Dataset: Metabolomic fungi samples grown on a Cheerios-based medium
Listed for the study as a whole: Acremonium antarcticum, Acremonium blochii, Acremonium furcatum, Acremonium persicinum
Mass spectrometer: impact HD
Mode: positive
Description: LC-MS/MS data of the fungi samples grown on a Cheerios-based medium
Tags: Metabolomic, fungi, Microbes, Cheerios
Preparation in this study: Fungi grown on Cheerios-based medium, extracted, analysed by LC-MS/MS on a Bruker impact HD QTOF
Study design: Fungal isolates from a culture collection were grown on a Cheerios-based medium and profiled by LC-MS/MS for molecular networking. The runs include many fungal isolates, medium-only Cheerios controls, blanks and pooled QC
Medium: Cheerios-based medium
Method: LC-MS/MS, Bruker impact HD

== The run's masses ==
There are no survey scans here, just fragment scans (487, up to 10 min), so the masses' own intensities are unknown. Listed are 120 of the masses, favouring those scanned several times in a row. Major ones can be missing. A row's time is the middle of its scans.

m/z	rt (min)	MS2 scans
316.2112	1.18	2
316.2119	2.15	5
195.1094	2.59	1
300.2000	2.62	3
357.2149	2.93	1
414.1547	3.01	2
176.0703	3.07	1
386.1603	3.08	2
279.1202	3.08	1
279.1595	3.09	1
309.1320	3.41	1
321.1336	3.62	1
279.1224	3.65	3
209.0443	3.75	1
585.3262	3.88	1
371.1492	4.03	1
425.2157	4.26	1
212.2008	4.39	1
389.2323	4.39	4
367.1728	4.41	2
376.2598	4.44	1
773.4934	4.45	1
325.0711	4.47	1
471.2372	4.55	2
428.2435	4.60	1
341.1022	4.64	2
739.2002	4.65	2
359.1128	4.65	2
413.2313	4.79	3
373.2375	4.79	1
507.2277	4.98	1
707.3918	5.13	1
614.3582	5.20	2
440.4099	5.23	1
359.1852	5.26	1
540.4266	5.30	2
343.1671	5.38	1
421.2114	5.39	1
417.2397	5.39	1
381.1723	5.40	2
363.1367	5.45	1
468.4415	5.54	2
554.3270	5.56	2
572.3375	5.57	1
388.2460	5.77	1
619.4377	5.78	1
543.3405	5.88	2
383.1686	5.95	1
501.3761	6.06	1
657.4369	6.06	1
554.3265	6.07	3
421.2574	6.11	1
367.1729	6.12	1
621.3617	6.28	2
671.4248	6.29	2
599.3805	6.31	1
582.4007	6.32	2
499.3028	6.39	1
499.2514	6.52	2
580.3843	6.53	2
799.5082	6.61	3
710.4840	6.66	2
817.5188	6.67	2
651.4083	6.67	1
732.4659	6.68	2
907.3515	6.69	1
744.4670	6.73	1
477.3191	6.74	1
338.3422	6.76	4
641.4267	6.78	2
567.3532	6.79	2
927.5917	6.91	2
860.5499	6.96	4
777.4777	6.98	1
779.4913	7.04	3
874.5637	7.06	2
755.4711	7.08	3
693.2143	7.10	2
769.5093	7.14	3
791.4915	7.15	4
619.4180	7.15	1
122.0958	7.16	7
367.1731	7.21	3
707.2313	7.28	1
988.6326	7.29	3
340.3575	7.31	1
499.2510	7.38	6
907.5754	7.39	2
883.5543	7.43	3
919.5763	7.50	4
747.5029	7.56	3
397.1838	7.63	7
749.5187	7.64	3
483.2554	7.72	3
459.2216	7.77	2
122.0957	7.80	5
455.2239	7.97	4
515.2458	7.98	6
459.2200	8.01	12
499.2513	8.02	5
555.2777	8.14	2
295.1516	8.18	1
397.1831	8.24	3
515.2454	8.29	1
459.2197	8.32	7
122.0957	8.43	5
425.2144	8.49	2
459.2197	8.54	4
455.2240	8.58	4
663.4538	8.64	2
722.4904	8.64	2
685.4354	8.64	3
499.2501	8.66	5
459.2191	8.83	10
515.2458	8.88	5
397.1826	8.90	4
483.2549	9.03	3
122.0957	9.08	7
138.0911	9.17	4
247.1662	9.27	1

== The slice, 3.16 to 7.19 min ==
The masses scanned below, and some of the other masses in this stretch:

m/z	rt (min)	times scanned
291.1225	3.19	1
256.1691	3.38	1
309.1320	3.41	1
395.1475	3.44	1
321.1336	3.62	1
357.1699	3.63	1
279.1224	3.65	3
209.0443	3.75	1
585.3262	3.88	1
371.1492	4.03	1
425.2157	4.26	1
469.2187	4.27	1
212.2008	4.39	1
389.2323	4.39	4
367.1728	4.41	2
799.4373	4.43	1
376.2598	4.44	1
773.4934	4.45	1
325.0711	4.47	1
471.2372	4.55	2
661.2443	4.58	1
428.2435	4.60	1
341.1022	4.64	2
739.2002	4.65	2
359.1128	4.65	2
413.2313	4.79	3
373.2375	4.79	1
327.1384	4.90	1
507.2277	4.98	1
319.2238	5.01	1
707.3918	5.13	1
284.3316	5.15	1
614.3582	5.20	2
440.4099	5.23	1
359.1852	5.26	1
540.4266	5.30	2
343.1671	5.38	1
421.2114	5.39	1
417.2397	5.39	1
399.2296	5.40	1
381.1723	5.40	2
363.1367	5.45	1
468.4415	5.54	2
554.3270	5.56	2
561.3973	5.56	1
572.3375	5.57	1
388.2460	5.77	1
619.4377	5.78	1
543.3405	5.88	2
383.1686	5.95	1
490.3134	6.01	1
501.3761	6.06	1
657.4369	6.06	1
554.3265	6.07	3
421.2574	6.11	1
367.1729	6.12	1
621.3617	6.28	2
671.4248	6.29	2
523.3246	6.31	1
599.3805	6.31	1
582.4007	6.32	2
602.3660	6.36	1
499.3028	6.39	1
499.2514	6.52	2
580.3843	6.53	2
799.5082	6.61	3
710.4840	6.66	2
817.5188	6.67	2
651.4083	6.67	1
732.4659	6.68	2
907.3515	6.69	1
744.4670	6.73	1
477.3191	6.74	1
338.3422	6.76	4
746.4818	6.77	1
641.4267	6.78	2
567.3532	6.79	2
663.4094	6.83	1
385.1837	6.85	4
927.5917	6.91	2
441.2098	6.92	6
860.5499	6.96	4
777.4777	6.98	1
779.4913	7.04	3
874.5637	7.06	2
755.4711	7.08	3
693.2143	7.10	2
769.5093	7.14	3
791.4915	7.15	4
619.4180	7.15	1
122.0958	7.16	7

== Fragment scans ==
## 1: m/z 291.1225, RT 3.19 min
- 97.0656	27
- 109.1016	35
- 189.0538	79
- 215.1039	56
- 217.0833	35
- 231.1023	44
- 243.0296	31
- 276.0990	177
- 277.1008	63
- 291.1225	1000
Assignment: Ion C16H19O5+, likely [M+H]+ of C16H18O5; structure open. Confidence 0.70.
Peak assignments:
97.0656 = C6H9O+
109.1016 = C8H13+
189.0538 = C11H9O3+
231.1023 = C14H15O3+ loss of C2H4O2
276.0990 = C15H16O5+•
291.1225 = precursor

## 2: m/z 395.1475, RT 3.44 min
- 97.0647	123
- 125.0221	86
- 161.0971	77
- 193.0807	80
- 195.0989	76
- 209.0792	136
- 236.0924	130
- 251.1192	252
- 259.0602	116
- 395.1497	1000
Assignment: Best ion formula, uncertain: C22H20N4NaO2+. This ion alone may not settle the call. Confidence 0.81.
Peak assignments:
97.0647 = C6H9O+
125.0221 = C4H3N3O2+•
195.0989 = C9H13N3O2+•
395.1497 = precursor

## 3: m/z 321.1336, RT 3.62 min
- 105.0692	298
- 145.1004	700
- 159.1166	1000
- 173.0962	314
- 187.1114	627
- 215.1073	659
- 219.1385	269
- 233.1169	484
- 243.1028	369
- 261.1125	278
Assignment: Ion C17H21O6+, likely [M+H]+ of C17H20O6; structure open. Confidence 0.85.
Peak assignments:
105.0692 = C8H9+
145.1004 = C11H13+
159.1166 = C12H15+
173.0962 = C12H13O+
187.1114 = C13H15O+
215.1073 = C14H15O2+
219.1385 = C14H19O2+
233.1169 = C14H17O3+ loss of C3H4O3
243.1028 = C15H15O3+ loss of C2H6O3
261.1125 = C15H17O4+ loss of C2H4O2

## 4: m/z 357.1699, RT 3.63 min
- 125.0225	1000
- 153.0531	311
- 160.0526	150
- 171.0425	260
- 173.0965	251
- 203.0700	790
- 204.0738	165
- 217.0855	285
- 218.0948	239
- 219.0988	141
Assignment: Best ion formula, uncertain: C21H25O5+. Confidence 0.88.
Peak assignments:
125.0225 = C6H5O3+
160.0526 = C10H8O2+•
173.0965 = C12H13O+
203.0700 = C12H11O3+
217.0855 = C13H13O3+
218.0948 = C13H14O3+•

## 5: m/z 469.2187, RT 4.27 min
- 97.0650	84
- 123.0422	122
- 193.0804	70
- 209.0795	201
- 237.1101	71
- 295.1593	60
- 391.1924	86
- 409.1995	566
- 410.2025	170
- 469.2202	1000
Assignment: Best ion formula, uncertain: C25H34NaO7+. Confidence 0.66.
Peak assignments:
97.0650 = C6H9O+
469.2202 = precursor

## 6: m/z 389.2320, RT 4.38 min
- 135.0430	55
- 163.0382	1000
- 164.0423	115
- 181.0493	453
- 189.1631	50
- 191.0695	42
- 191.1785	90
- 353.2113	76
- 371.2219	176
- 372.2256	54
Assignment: [M+H]+ of C23H32O5; a weak lead is Mer-NF5003E, CC1CCC2C(C)(C)C(O)CCC2(C)C12Cc1c(O)cc(CO)c(C=O)c1O2 or something close to it. Confidence 0.62.
Ranked candidates for C23H32O5 [M+H]+:
36% Mer-NF5003E, CC1CCC2C(C)(C)C(O)CCC2(C)C12Cc1c(O)cc(CO)c(C=O)c1O2
19% Myrothecisin D, CC1CCC2C(=CCC(O)C2(C)C)C1(C)Cc1c(O)cc(CO)c(C=O)c1O
13% CC1CCC2C(C)(C)C(O)CCC2(C)C12Cc1c(cc(CO)c(C=O)c1O)O2
32% none of these
Peak assignments:
135.0430 = C8H7O2+
163.0382 = C9H7O3+
181.0493 = C9H9O4+
189.1631 = C14H21+
191.0695 = C11H11O3+
191.1785 = C14H23+
353.2113 = C23H29O3+ loss of 2 H2O
371.2219 = C23H31O4+ loss of H2O

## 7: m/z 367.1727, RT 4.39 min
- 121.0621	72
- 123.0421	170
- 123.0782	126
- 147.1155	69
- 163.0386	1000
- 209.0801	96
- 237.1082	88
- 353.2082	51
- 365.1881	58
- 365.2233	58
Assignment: Best ion formula, uncertain: C17H28NaO7+. This spectrum alone may not be enough to confirm it. Confidence 0.70.
Peak assignments:
121.0621 = C6H10NaO+
123.0782 = C6H12NaO+
147.1155 = C11H15+
163.0386 = C9H7O3+

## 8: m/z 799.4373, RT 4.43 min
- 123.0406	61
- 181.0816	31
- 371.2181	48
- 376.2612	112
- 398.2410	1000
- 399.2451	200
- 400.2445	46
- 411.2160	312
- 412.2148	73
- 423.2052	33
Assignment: Appears at about the same time as scan 6, and together they fit one molecule, C23H32O5, as [M+H]+ there and [2M+Na]+ here. So this ion is probably C46H64NaO10+.
Peak assignments:
371.2181 = C21H32NaO4+
376.2612 = C23H36O4+•
398.2410 = C23H35NaO4+•

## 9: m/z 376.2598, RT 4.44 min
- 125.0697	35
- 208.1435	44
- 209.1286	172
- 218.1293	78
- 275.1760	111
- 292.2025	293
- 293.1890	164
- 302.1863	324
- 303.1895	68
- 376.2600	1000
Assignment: [M+H]+ of C21H33N3O3, probably CC(C)(C)C(=O)Nc1cc(NC(=O)C(C)(C)C)cc(NC(=O)C(C)(C)C)c1. Confidence 0.71. Class: Benzene and substituted derivatives.
Ranked candidates for C21H33N3O3 [M+H]+:
71% CC(C)(C)C(=O)Nc1cc(NC(=O)C(C)(C)C)cc(NC(=O)C(C)(C)C)c1
29% none of these
Peak assignments:
125.0697 = C6H9N2O+
208.1435 = C11H18N3O+
209.1286 = C11H17N2O2+
218.1293 = C12H16N3O+
275.1760 = C16H23N2O2+
292.2025 = C16H26N3O2+ loss of C5H8O
302.1863 = C17H24N3O2+ loss of C4H10O
376.2600 = precursor

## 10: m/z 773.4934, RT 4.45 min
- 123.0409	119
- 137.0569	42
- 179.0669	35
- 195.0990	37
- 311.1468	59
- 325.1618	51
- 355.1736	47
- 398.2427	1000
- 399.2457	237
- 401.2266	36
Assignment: Comes out with scan 9, and the two masses fit one molecule, C21H33N3O3, as [M+H]+ there and [2M+Na]+ here. [2M+Na]+ of C21H33N3O3; best candidate, uncertain: CC(C)(C)C(=O)Nc1cc(NC(=O)C(C)(C)C)cc(NC(=O)C(C)(C)C)c1. This ion alone may not settle the call. Confidence 0.61.

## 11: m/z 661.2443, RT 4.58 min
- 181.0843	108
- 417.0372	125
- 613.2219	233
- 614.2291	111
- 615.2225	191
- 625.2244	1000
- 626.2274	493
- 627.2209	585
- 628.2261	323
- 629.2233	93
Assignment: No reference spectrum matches. Formula: undetermined. Mass differences fit 2 H2O to 625.2244.

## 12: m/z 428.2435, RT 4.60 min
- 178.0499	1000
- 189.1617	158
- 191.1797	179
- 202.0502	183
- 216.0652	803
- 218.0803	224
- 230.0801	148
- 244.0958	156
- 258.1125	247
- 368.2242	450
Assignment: Likely Stachybomycin E, CC(=O)OC1CCC2(C)C(CCC(C)C23Cc2c(O)cc4c(c2O3)CN=C4O)C1(C)C or a close isomer (C25H33NO5, [M+H]+). Confidence 0.77. Class: Isoindoles and derivatives.
Peak assignments:
178.0499 = C9H8NO3+
191.1797 = C14H23+
202.0502 = C11H8NO3+
216.0652 = C12H10NO3+
218.0803 = C12H12NO3+
230.0801 = C13H12NO3+
244.0958 = C14H14NO3+
258.1125 = C15H16NO3+

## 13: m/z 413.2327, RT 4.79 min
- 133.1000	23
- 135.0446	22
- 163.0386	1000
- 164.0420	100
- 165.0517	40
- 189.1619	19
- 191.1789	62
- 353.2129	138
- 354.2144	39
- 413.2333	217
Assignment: [M+H-H2O]+ of C25H34O6; a weak lead is Stachybotrysin B, CC(=O)OC1CCC2(C)C(CCC(C)C23Cc2c(O)cc(CO)c(C=O)c2O3)C1(C)C or something close to it. Confidence 0.61.
Ranked candidates for C25H34O6 [M+H-H2O]+:
6% Stachybotrysin B, CC(=O)OC1CCC2(C)C(CCC(C)C23Cc2c(O)cc(CO)c(C=O)c2O3)C1(C)C
5% Myrothecisin C, CC(=O)OC1CC=C2C(CCC(C)C2(C)Cc2c(O)cc(CO)c(C=O)c2O)C1(C)C
89% none of these
Peak assignments:
163.0386 = C9H7O3+
191.1789 = C14H23+
353.2129 = C23H29O3+ loss of C2H4O2
413.2333 = precursor

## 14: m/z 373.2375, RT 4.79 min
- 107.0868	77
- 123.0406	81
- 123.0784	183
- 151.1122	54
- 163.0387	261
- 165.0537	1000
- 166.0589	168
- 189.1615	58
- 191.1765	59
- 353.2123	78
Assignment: Best ion formula, uncertain: C23H33O4+. This ion alone may not settle the call. Confidence 0.66.
Peak assignments:
151.1122 = C10H15O+
163.0387 = C9H7O3+
165.0537 = C9H9O3+

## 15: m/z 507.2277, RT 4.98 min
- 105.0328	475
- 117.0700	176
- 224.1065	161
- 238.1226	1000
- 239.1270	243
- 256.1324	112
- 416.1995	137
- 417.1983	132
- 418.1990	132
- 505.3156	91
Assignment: [M+H]+ of C32H30N2O4, probably Asperphenamate, O=C(NC(COC(=O)C(Cc1ccccc1)NC(=O)c1ccccc1)Cc1ccccc1)c1ccccc1. Confidence 0.78. Class: Carboxylic acids and derivatives.
Ranked candidates for C32H30N2O4 [M+H]+:
78% Asperphenamate, O=C(NC(COC(=O)C(Cc1ccccc1)NC(=O)c1ccccc1)Cc1ccccc1)c1ccccc1
12% Aurantiamide benzoate, O=C(NC(Cc1ccccc1)C(=O)NC(COC(=O)c1ccccc1)Cc1ccccc1)c1ccccc1
10% none of these
Peak assignments:
105.0328 = C7H5O+ benzoyl
117.0700 = C9H9+
224.1065 = C15H14NO+
238.1226 = C16H16NO+
256.1324 = C16H18NO2+
416.1995 = C30H26NO+ loss of C2H5NO3
418.1990 = C26H28NO4+ loss of C6H3N

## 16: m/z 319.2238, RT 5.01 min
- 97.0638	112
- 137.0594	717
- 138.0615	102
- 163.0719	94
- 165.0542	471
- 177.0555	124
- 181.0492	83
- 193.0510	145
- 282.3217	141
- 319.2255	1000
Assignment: Best ion formula, uncertain: C20H31O3+. Confidence 0.76.
Peak assignments:
97.0638 = C6H9O+
165.0542 = C9H9O3+
319.2255 = precursor

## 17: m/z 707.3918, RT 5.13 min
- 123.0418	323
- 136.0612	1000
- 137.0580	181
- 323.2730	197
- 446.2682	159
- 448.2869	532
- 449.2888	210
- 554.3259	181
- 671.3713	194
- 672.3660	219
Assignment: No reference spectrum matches. Formula: undetermined. Mass differences fit 2 H2O to 671.3713.

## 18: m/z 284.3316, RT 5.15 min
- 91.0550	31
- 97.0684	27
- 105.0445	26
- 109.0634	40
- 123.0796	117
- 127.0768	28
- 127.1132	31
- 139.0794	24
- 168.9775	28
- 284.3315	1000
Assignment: Best ion formula, uncertain: C19H42N+.

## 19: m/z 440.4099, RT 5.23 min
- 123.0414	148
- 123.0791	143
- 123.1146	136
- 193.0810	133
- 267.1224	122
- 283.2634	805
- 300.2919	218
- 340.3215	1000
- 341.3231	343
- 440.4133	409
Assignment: Best ion formula, uncertain: C27H54NO3+. This scan alone may not settle the call. Confidence 0.80.
Peak assignments:
283.2634 = C18H35O2+
340.3215 = C21H42NO2+
440.4133 = precursor

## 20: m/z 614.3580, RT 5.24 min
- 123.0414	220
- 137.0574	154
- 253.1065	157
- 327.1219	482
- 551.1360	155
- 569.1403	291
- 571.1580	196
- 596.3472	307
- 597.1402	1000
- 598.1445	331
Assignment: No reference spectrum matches. Formula: undetermined. Mass differences fit H2O to 596.3472.

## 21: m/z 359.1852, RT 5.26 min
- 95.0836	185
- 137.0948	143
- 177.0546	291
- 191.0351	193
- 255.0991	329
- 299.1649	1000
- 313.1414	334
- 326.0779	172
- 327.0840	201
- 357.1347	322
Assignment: Best ion formula, uncertain: C21H27O5+. Confidence 0.57.
Peak assignments:
137.0948 = C9H13O+
177.0546 = C10H9O3+
299.1649 = C19H23O3+ loss of C2H4O2
313.1414 = C19H21O4+ loss of C2H6O

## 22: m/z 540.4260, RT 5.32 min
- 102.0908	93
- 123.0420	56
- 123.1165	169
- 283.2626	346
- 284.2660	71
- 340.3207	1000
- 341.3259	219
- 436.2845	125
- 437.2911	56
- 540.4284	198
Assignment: Ion C31H58NO6+, likely [M+H]+ of C31H57NO6; structure open. Confidence 0.77. Class: Fatty Acyls.
Ranked candidates for C31H57NO6 [M+H]+:
23% CCCCCCCCCCCCCCCC(=O)OCCN1C(C)(C)CC(OC(=O)CCC(=O)O)CC1(C)C (in silico)
77% none of these
Peak assignments:
102.0908 = C5H12NO+
123.1165 = C9H15+
283.2626 = C18H35O2+
340.3207 = C21H42NO2+
540.4284 = precursor

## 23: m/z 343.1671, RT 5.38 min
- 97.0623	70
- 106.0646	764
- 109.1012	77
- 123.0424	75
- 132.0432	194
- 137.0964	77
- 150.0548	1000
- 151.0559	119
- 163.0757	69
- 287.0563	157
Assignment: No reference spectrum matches. Formula: undetermined. Small ions: 137.0964 C9H13O+, 109.1012 C8H13+, 106.0646 C7H8N+.

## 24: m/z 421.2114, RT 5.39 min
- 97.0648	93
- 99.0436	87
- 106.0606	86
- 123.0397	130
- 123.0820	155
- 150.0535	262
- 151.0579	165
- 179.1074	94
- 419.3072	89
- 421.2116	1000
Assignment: Best ion formula, uncertain: C23H30N2NaO4+. This ion alone may not settle the call.

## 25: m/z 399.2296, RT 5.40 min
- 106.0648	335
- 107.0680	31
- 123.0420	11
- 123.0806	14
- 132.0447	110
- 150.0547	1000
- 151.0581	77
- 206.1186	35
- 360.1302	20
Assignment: [M+H]+ of C23H30N2O4; a weak lead is CCCCOC(=O)Nc1ccc(Cc2ccc(NC(=O)OCCCC)cc2)cc1 or something close to it. Confidence 0.50. Class: Benzene and substituted derivatives.
Ranked candidates for C23H30N2O4 [M+H]+:
20% CCCCOC(=O)Nc1ccc(Cc2ccc(NC(=O)OCCCC)cc2)cc1
19% CC(C)COC(=O)Nc1ccc(Cc2ccc(NC(=O)OCC(C)C)cc2)cc1
61% none of these
Peak assignments:
106.0648 = C7H8N+
132.0447 = C8H6NO+
150.0547 = C8H8NO2+

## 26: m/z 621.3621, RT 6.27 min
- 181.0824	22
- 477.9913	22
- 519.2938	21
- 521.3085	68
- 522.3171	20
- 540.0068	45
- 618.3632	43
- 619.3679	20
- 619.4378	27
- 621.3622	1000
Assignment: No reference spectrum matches. Formula: undetermined.

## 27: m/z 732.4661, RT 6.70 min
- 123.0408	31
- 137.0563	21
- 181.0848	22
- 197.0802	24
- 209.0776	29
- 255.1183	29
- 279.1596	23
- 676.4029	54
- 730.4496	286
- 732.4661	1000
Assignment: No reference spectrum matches. Candidate ion formulas, none certain: C39H67NNaO10+ 0.13. Mass differences fit C4H8 to 676.4029.

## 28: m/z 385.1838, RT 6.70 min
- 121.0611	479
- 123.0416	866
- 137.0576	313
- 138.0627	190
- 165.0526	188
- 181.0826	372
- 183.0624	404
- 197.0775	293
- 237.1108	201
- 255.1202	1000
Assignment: Best ion formula, uncertain: C17H30NaO8+. Confidence 0.60.
Peak assignments:
121.0611 = C6H10NaO+
165.0526 = C7H10NaO3+
183.0624 = C7H12NaO4+
197.0775 = C8H14NaO4+
255.1202 = C11H20NaO5+

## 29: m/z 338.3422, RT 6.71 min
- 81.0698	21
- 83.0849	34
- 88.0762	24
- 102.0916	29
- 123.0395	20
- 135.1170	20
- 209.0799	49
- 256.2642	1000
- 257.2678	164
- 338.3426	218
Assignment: Likely N-cyclohexylhexadecanamide, CCCCCCCCCCCCCCCC(=O)NC1CCCCC1 or a close isomer (C22H43NO, [M+H]+). Confidence 0.73. Class: Fatty Acyls.
Peak assignments:
256.2642 = C16H34NO+ loss of C6H10
338.3426 = precursor

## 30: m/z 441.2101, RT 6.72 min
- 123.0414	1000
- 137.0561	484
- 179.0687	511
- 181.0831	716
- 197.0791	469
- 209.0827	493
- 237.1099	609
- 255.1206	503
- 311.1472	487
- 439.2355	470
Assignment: Ion C20H34NaO9+, likely [M+Na]+ of C20H34O9; structure open. This scan alone may not settle the call. Confidence 0.80.

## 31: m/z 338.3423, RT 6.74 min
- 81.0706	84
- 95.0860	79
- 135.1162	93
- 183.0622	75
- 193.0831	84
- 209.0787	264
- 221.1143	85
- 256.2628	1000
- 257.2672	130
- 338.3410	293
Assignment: Ion C22H44NO+, likely [M+H]+ of C22H43NO; structure open. This scan alone may not settle the call. Confidence 0.86.
Peak assignments:
81.0706 = C6H9+
95.0860 = C7H11+
135.1162 = C10H15+
256.2628 = C16H34NO+ loss of C6H10
338.3410 = precursor

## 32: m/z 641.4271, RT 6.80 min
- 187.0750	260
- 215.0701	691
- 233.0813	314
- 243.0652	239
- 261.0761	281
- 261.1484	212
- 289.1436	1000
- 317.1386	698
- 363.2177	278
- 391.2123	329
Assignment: Ion C35H61O10+, likely [M+H]+ of C35H60O10; structure open. This ion alone may not settle the call. Confidence 0.72.
Peak assignments:
187.0750 = C12H11O2+
215.0701 = C13H11O3+
233.0813 = C13H13O4+
243.0652 = C14H11O4+
261.0761 = C14H13O5+
261.1484 = C16H21O3+
289.1436 = C17H21O4+
317.1386 = C18H21O5+
363.2177 = C21H31O5+

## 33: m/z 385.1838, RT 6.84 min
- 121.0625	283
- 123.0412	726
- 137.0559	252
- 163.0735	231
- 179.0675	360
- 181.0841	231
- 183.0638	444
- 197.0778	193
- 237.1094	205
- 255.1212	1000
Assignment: Best ion formula, uncertain: C17H30NaO8+. Confidence 0.60.
Peak assignments:
121.0625 = C6H10NaO+
163.0735 = C8H12NaO2+
179.0675 = C8H12NaO3+
183.0638 = C9H11O4+
197.0778 = C8H14NaO4+

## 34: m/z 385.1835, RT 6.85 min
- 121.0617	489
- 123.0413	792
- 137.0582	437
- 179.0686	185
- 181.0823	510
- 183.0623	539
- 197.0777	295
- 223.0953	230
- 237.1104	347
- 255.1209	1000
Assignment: Best ion formula, uncertain: C17H30NaO8+. Confidence 0.60.
Peak assignments:
121.0617 = C6H10NaO+
179.0686 = C8H12NaO3+
183.0623 = C7H12NaO4+
197.0777 = C8H14NaO4+

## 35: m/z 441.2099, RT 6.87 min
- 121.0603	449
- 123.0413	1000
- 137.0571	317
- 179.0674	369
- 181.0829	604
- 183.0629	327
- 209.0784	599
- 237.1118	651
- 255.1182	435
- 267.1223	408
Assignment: Ion C20H34NaO9+, likely [M+Na]+ of C20H34O9; structure open. This scan alone may not settle the call. Confidence 0.81.
Peak assignments:
179.0674 = C8H12NaO3+
183.0629 = C7H12NaO4+
255.1182 = C11H20NaO5+
267.1223 = C14H19O5+

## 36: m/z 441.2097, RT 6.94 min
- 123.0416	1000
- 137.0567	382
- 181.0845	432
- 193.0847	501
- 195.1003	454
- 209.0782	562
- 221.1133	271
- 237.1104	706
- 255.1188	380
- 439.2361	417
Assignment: Ion C20H34NaO9+, likely [M+Na]+ of C20H34O9; structure open. This scan alone may not settle the call. Confidence 0.79.
Peak assignments:
193.0847 = C11H13O3+
195.1003 = C11H15O3+
221.1133 = C11H18NaO3+
255.1188 = C11H20NaO5+

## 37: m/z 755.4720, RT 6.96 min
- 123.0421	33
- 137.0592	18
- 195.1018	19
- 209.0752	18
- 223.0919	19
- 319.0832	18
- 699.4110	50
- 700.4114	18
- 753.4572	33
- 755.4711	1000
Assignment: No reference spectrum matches. Formula: undetermined. Mass differences fit C4H8 to 699.4110.

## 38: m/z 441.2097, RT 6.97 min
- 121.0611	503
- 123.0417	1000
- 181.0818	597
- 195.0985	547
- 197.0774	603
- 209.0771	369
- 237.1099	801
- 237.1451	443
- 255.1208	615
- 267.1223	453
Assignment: Ion C20H34NaO9+, likely [M+Na]+ of C20H34O9; structure open. This scan alone may not settle the call. Confidence 0.81.
Peak assignments:
121.0611 = C6H10NaO+
195.0985 = C9H16NaO3+
197.0774 = C8H14NaO4+
237.1451 = C12H22NaO3+
267.1223 = C14H19O5+

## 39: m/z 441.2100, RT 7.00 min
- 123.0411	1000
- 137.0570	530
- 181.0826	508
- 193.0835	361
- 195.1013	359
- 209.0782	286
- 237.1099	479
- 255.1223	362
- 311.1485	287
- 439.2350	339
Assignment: Ion C20H34NaO9+, likely [M+Na]+ of C20H34O9; structure open. This scan alone may not settle the call. Confidence 0.81.
Peak assignments:
193.0835 = C9H14NaO3+
195.1013 = C11H15O3+
255.1223 = C13H19O5+
311.1485 = C16H23O6+

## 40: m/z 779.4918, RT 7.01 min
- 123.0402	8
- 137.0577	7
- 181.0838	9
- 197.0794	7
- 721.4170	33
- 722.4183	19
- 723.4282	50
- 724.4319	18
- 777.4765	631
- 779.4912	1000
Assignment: Best ion formula, uncertain: C43H71O12+. This ion alone may not settle the call.

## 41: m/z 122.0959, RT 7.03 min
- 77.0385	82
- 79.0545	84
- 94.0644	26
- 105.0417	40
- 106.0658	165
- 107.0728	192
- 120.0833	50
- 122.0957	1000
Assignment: Ion C8H12N+, likely [M+H]+ of C8H11N; structure open. Confidence 0.89.
Ranked candidates for C8H11N [M+H]+:
21% 2,4,6-Trimethylpyridine, Cc1cc(C)nc(C)c1
4% 3,5-Xylidine, Cc1cc(C)cc(N)c1
3% 2,3-Xylidine, Cc1cccc(N)c1C
3% 2,4-Dimethylaniline, Cc1ccc(N)c(C)c1
69% none of these
Peak assignments:
77.0385 = C6H5+ loss of C2H7N
79.0545 = C6H7+ loss of C2H5N
94.0644 = C6H8N+ loss of C2H4
106.0658 = C7H8N+ loss of CH4
107.0728 = C7H9N+•
122.0957 = precursor

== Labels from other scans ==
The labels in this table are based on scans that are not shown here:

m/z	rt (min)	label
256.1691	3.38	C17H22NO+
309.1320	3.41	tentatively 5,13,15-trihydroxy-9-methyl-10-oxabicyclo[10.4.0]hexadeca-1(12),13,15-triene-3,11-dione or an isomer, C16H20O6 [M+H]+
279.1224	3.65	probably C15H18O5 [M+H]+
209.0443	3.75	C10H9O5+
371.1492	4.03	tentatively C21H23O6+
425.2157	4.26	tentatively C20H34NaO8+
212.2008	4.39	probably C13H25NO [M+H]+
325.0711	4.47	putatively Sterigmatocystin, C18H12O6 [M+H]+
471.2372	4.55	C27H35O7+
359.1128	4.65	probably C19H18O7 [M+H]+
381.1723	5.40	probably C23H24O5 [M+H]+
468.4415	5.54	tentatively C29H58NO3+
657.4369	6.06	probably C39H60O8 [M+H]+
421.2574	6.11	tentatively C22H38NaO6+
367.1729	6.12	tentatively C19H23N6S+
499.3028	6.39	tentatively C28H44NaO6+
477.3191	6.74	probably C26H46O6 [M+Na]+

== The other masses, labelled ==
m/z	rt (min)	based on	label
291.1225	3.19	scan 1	probably C16H18O5 [M+H]+
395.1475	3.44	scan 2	tentatively C22H20N4NaO2+
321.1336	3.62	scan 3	probably C17H20O6 [M+H]+
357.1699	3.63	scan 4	tentatively C21H25O5+
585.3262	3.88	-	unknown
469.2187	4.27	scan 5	tentatively C25H34NaO7+
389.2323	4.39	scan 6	tentatively Mer-NF5003E or an isomer, C23H32O5 [M+H]+
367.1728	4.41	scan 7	tentatively C17H28NaO7+
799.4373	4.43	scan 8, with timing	probably [2M+Na]+ of the molecule that gives 389.2323 (tentatively Mer-NF5003E or an isomer)
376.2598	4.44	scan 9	likely CC(C)(C)C(=O)Nc1cc(NC(=O)C(C)(C)C)cc(NC(=O)C(C)(C)C)c1, C21H33N3O3 [M+H]+, usually a lab contaminant
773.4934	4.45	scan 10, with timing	probably [2M+Na]+ of the molecule that gives 376.2598 (C21H33N3O3), usually a lab contaminant
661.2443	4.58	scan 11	unknown
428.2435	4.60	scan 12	likely Stachybomycin E or an isomer, C25H33NO5 [M+H]+
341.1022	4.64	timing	probably [M+H-H2O]+ of the molecule that gives 359.1128 (C19H18O7)
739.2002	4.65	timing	probably [2M+Na]+ of the molecule that gives 359.1128 (C19H18O7)
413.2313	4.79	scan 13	tentatively Stachybotrysin B or an isomer, C25H34O6 [M+H-H2O]+
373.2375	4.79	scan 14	tentatively C23H33O4+
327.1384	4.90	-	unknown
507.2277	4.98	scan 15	likely Asperphenamate, C32H30N2O4 [M+H]+
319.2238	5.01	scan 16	tentatively C20H31O3+
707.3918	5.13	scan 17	unknown
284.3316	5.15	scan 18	tentatively C19H42N+
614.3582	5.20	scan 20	unknown
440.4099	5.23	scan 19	tentatively C27H54NO3+
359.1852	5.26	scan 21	tentatively C21H27O5+
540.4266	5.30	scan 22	probably C31H57NO6 [M+H]+
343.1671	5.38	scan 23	unknown
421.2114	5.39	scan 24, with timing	probably [M+Na]+ of the molecule that gives 399.2296 (tentatively CCCCOC(=O)Nc1ccc(Cc2ccc(NC(=O)OCCCC)cc2)cc1 or an isomer), usually a lab contaminant
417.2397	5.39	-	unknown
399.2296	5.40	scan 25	tentatively CCCCOC(=O)Nc1ccc(Cc2ccc(NC(=O)OCCCC)cc2)cc1 or an isomer, C23H30N2O4 [M+H]+, usually a lab contaminant
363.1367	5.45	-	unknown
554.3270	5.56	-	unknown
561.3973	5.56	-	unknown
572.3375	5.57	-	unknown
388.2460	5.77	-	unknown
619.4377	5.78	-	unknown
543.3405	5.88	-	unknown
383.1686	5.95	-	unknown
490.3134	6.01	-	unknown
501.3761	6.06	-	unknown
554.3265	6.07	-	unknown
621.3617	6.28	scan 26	unknown
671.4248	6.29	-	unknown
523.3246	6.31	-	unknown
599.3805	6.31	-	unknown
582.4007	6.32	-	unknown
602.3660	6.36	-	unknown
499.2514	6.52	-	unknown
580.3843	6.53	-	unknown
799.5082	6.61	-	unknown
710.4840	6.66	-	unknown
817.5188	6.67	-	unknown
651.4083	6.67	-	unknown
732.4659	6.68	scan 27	unknown
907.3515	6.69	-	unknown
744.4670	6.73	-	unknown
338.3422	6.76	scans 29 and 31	likely N-cyclohexylhexadecanamide or an isomer, C22H43NO [M+H]+, usually a lab contaminant
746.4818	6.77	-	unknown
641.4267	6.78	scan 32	probably C35H60O10 [M+H]+
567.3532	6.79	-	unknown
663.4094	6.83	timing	probably [M+Na]+ of the molecule that gives 641.4267 (C35H60O10)
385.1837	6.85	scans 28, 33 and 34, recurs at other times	tentatively C17H30NaO8+ (perhaps background, or a peak's tail)
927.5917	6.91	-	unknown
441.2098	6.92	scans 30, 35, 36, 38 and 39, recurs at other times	probably C20H34O9 [M+Na]+ (perhaps background, or a peak's tail)
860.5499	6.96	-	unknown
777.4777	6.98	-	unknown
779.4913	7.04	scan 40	tentatively C43H71O12+
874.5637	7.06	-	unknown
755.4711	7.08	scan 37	unknown
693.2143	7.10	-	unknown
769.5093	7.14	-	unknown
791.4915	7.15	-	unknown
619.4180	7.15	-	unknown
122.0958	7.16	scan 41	probably C8H11N [M+H]+

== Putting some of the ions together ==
- At 4.39 min, 2 masses probably come from one molecule, tentatively Mer-NF5003E or an isomer (C23H32O5): 389.2323 [M+H]+ and 799.4373 [2M+Na]+.
- At 4.44 min, 2 masses probably come from one molecule, likely CC(C)(C)C(=O)Nc1cc(NC(=O)C(C)(C)C)cc(NC(=O)C(C)(C)C)c1 (C21H33N3O3), usually a lab contaminant: 376.2598 [M+H]+ and 773.4934 [2M+Na]+.
- At 4.65 min, 3 masses probably come from one molecule, C19H18O7: 359.1128 [M+H]+, 341.1022 [M+H-H2O]+ and 739.2002 [2M+Na]+.
- At 5.40 min, 2 masses probably come from one molecule, tentatively CCCCOC(=O)Nc1ccc(Cc2ccc(NC(=O)OCCCC)cc2)cc1 or an isomer (C23H30N2O4), usually a lab contaminant: 399.2296 [M+H]+ and 421.2114 [M+Na]+.
- At 6.78 min, 2 masses probably come from one molecule, C35H60O10: 641.4267 [M+H]+ and 663.4094 [M+Na]+.